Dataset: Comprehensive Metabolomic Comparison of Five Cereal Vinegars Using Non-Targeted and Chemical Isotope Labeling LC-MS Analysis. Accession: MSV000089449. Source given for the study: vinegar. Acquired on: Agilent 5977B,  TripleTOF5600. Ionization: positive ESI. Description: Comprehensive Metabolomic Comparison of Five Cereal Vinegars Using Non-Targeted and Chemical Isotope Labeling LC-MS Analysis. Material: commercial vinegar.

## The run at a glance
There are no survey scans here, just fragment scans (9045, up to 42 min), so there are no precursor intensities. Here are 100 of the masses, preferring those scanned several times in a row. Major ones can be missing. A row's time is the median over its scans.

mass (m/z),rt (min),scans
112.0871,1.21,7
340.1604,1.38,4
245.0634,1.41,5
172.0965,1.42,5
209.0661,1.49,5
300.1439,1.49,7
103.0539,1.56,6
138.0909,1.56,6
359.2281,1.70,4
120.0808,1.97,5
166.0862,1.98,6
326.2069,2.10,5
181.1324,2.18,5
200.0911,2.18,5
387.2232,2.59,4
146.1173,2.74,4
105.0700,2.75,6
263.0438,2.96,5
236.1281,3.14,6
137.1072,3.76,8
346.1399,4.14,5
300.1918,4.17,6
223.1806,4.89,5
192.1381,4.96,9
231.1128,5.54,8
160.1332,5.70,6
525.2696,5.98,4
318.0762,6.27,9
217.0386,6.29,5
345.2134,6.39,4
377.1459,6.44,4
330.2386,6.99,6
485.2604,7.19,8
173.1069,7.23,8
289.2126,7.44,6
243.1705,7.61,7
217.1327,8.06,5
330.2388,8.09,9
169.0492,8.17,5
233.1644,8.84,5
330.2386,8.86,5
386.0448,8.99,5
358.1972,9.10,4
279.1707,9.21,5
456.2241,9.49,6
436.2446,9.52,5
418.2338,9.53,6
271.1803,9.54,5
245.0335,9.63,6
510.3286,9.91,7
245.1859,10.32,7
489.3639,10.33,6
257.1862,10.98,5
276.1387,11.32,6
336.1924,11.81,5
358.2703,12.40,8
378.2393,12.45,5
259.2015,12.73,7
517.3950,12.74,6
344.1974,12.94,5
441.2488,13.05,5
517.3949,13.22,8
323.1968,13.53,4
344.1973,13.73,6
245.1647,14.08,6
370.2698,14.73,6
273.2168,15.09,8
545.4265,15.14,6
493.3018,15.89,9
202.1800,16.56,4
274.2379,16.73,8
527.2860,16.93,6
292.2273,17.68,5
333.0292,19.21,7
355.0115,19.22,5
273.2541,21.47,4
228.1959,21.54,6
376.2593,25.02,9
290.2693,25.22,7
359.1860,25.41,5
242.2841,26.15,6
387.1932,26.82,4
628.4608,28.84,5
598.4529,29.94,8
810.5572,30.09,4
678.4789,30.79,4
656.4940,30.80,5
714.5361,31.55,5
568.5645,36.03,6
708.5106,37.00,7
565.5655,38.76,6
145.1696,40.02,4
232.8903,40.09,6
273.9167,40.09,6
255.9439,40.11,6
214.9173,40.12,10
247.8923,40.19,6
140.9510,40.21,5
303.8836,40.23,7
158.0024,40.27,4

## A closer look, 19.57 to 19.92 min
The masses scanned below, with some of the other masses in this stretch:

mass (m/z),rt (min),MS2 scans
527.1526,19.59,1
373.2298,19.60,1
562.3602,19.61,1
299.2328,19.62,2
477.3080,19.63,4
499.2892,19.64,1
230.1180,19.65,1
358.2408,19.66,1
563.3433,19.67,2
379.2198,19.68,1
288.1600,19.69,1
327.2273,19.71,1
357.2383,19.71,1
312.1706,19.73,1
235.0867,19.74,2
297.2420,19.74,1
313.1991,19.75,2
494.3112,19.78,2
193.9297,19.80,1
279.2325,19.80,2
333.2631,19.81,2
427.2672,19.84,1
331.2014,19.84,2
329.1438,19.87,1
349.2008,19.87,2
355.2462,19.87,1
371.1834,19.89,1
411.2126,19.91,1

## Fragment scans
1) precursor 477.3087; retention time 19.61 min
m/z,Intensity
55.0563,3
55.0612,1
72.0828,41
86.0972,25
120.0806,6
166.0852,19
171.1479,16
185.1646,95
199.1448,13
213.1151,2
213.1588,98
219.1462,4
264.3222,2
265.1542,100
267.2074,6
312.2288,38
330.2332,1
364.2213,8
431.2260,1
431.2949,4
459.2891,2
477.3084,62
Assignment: C25H41N4O5+; most likely C25H40N4O5 as [M+H]+. No structure assigned. Estimated probability 0.99.
Possible structures for C25H40N4O5 [M+H]+ (probability):
0.11 CC(C)CC(N)C(=O)NC(C(=O)NC(C(=O)NC(Cc1ccccc1)C(=O)O)C(C)C)C(C)C (in silico)
0.07 CCC(C)C(N)C(=O)NC(C(=O)NC(C(=O)NC(Cc1ccccc1)C(=O)O)C(C)C)C(C)C (in silico)
0.82 none of these
Peaks:
477.3084 C25H41N4O5+ (precursor)
364.2213 C19H30N3O4+
312.2288 C16H30N3O3+
267.2074 C15H27N2O2+
265.1542 C14H21N2O3+
219.1462 C8H19N4O3+
213.1588 C11H21N2O2+
199.1448 C10H19N2O2+
185.1646 C10H21N2O+
166.0852 C7H10N4O+•
120.0806 C8H10N+
86.0972 C5H12N+

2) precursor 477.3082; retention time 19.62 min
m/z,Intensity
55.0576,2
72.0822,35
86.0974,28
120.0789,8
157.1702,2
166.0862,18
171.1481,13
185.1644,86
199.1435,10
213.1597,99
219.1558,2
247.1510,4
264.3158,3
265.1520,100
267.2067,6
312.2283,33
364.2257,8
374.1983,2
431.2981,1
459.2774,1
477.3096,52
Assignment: C25H41N4O5+; most likely C25H40N4O5 as [M+H]+. No structure assigned. Estimated probability 0.99.
Possible structures for C25H40N4O5 [M+H]+ (probability):
0.11 CC(C)CC(N)C(=O)NC(C(=O)NC(C(=O)NC(Cc1ccccc1)C(=O)O)C(C)C)C(C)C (in silico)
0.07 CCC(C)C(N)C(=O)NC(C(=O)NC(C(=O)NC(Cc1ccccc1)C(=O)O)C(C)C)C(C)C (in silico)
0.82 none of these
Peaks:
477.3096 C25H41N4O5+ (precursor)
312.2283 C16H30N3O3+
267.2067 C15H27N2O2+
265.1520 C9H21N4O5+
213.1597 C11H21N2O2+
199.1435 C10H19N2O2+
185.1644 C10H21N2O+
166.0862 C9H12NO2+
86.0974 C5H12N+

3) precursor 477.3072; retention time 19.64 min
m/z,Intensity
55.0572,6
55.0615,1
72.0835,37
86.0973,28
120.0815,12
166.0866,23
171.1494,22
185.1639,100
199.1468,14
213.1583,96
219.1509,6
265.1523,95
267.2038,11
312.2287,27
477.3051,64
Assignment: C25H41N4O5+; most likely C25H40N4O5 as [M+H]+. No structure assigned. Estimated probability 0.99. Class: Polypeptides.
Possible structures for C25H40N4O5 [M+H]+ (probability):
0.11 CC(C)CC(N)C(=O)NC(C(=O)NC(C(=O)NC(Cc1ccccc1)C(=O)O)C(C)C)C(C)C (in silico)
0.07 CCC(C)C(N)C(=O)NC(C(=O)NC(C(=O)NC(Cc1ccccc1)C(=O)O)C(C)C)C(C)C (in silico)
0.82 none of these
Peaks:
477.3051 C25H41N4O5+ (precursor)
312.2287 C16H30N3O3+
267.2038 C10H27N4O4+
265.1523 C9H21N4O5+
219.1509 C13H19N2O+
185.1639 C10H21N2O+
171.1494 C9H19N2O+
166.0866 C9H12NO2+
120.0815 C8H10N+
86.0973 C5H12N+

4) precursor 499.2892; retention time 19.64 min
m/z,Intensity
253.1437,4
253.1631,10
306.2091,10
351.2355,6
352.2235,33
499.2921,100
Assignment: Elutes with scan 1, and the two masses fit one molecule, C25H40N4O5, as [M+H]+ there and [M+Na]+ here. That would make the ion C25H40N4NaO5+.
Peaks:
499.2921 C25H40N4NaO5+ (precursor)
351.2355 C16H32N4NaO3+
306.2091 C18H28NO3+
253.1631 C10H22N4NaO2+

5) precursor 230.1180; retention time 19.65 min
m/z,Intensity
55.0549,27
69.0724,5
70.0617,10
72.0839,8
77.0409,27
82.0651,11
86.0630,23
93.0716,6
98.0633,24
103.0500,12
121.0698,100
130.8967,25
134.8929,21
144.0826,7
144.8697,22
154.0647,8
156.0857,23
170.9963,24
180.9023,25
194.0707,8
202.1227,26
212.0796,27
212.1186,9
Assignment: Best ion formula, uncertain: C14H16NO2+. The call may need more than this one scan. Some main peaks are unassigned, so the spectrum may be mixed.

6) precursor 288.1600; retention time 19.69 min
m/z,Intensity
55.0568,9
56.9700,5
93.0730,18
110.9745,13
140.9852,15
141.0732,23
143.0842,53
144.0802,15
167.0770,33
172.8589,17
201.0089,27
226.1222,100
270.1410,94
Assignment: Best ion formula, uncertain: C17H22NO3+. Some main peaks are unassigned, so the spectrum may be mixed.

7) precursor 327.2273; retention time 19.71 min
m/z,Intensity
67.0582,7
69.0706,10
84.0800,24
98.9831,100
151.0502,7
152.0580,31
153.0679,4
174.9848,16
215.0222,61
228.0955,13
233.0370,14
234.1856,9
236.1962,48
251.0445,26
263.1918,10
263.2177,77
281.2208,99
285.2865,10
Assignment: By mass alone: 84.0800 C5H10N+, 69.0706 C5H9+. Possible markers: 84.0800 (lysine or pipecolate immonium). No formula scored well. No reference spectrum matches.

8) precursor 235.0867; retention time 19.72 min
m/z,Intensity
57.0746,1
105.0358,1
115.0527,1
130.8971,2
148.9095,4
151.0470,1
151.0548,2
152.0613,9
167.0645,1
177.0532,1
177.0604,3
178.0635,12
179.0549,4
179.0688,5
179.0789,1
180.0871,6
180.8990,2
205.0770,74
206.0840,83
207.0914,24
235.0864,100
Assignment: C15H11N2O+; most likely C15H10N2O as [M+H]+. No structure assigned. Estimated probability 0.98.
Possible structures for C15H10N2O [M+H]+ (probability):
0.08 1-(furan-3-yl)-9H-pyrido[3,4-b]indole, c1ccc2c(c1)[nH]c1c(-c3ccoc3)nccc12
0.04 2,10-dihydropyrrolo[2,3-a]carbazole-3-carbaldehyde, O=CC1=c2ccc3c([nH]c4ccccc43)c2=NC1
0.04 1-(furan-2-yl)-9H-pyrido[3,4-b]indole, c1coc(-c2nccc3c2[nH]c2ccccc23)c1
0.84 none of these
Peaks:
235.0864 C15H11N2O+ (precursor)
207.0914 C14H11N2+
206.0840 C14H10N2+•
205.0770 C14H9N2+
152.0613 C12H8+•

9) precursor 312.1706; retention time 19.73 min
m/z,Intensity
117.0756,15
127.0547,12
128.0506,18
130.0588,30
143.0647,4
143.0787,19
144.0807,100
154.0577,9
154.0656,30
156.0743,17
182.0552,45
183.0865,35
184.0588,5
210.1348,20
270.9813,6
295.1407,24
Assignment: Ion formula C18H22N3O2+; adduct and structure open.

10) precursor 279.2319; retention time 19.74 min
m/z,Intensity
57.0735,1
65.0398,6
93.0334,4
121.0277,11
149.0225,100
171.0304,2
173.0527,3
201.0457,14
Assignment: Best ion formula, uncertain: C18H31O2+. The call may need more than this one scan. Some main peaks are unassigned, so the spectrum may be mixed.

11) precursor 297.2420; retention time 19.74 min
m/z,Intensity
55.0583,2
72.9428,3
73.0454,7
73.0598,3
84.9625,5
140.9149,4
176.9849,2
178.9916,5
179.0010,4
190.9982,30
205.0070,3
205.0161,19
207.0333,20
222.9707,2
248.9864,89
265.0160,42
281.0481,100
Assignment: Reads as siloxane background ion. Estimated probability 0.95.

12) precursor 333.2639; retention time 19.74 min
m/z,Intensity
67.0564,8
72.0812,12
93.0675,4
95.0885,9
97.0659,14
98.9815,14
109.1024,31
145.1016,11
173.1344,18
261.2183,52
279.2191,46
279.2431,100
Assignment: Best ion formula, uncertain: C18H37O5+. This ion alone may not settle the call. Some main peaks are unassigned, so the spectrum may be mixed.

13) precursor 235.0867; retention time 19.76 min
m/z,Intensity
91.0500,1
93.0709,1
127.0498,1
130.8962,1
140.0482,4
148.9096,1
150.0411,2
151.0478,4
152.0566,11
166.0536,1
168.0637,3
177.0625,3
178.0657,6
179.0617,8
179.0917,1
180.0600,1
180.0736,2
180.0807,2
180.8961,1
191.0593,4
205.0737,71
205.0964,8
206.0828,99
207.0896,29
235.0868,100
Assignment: Best ion formula, uncertain: C15H11N2O+. The call may need more than this one scan.

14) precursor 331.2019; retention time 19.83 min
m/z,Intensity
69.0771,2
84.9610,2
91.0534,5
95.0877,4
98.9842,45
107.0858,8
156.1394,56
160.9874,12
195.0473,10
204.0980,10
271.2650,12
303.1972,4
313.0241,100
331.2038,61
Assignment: By mass alone: 156.1394 C9H18NO+, 107.0858 C8H11+. No formula scored well. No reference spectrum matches.

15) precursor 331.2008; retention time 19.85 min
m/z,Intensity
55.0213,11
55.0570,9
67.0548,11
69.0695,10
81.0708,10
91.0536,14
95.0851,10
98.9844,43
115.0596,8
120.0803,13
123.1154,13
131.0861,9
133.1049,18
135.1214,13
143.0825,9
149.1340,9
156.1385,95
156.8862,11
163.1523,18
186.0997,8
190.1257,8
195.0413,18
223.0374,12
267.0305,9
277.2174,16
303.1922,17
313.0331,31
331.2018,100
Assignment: By mass alone: 131.0861 C10H11+, 95.0851 C7H11+, 81.0708 C6H9+, 69.0695 C5H9+, 67.0548 C5H7+. No formula scored well. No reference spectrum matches.

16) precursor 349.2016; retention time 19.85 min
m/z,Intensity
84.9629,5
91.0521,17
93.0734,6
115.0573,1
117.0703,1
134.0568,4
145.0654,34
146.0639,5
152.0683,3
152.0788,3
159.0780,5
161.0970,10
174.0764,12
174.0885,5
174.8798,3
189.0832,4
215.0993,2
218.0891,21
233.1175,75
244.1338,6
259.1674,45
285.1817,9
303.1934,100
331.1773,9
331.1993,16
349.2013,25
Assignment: C20H29O5+; most likely C20H28O5 as [M+H]+. No structure assigned.

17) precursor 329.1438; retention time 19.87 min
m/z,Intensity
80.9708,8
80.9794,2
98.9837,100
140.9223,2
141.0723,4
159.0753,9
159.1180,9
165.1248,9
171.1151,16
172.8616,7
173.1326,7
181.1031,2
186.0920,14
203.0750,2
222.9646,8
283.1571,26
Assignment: By mass alone: 173.1326 C13H17+, 159.1180 C12H15+. No formula scored well. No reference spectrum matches.

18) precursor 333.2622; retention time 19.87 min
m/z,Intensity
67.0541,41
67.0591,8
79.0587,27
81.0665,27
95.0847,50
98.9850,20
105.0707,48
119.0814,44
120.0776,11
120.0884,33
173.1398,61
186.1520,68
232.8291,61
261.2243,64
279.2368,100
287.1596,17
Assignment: By mass alone: 119.0814 C4H11N2O2+, 105.0707 C8H9+, 67.0541 C5H7+. No formula scored well. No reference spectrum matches.

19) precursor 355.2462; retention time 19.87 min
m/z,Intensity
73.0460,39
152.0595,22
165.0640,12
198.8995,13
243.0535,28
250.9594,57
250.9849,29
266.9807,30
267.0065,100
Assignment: Best ion formula, uncertain: C18H36NaO5+. This ion alone may not settle the call.

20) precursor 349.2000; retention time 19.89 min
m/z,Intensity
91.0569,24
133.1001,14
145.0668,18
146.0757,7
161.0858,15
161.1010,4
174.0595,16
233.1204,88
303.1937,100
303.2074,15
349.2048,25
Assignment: Ion formula C20H29O5+; adduct and structure open. A better scan would help confirm this. Some main peaks are unassigned, so the spectrum may be mixed.

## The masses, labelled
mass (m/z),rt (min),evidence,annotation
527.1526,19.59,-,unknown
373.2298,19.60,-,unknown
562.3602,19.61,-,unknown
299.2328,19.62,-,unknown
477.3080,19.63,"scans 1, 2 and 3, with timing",probably [M+H]+ of the molecule that gives 499.2892 (C25H40N4O5)
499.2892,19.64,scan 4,probably C25H40N4O5 [M+Na]+
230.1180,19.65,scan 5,tentatively C14H16NO2+ (the spectrum may be mixed)
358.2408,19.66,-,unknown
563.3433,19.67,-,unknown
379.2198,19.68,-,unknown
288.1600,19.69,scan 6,tentatively C17H22NO3+ (the spectrum may be mixed)
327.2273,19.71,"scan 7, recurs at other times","unknown (perhaps background, or a peak's tail)"
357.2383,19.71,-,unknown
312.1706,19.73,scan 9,probably C18H22N3O2+
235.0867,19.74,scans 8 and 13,probably C15H10N2O [M+H]+
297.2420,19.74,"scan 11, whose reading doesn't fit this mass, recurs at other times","unknown (perhaps background, or a peak's tail)"
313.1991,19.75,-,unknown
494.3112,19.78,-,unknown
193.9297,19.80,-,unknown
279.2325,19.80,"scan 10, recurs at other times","tentatively C18H31O2+ (the spectrum may be mixed) (perhaps background, or a peak's tail)"
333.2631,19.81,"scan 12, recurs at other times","tentatively C18H37O5+ (the spectrum may be mixed) (perhaps background, or a peak's tail)"
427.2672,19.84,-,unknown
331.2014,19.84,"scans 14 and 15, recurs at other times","unknown (perhaps background, or a peak's tail)"
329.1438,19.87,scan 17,unknown
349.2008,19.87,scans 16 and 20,probably C20H28O5 [M+H]+
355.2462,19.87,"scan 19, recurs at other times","tentatively C18H36NaO5+ (perhaps background, or a peak's tail)"
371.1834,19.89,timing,probably [M+Na]+ of the molecule that gives 349.2008 (C20H28O5)
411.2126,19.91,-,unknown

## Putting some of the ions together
- At 19.64 min, 2 masses probably come from one molecule, C25H40N4O5: 499.2892 [M+Na]+ and 477.3080 [M+H]+.
- At 19.87 min, 2 masses probably come from one molecule, C20H28O5: 349.2008 [M+H]+ and 371.1834 [M+Na]+.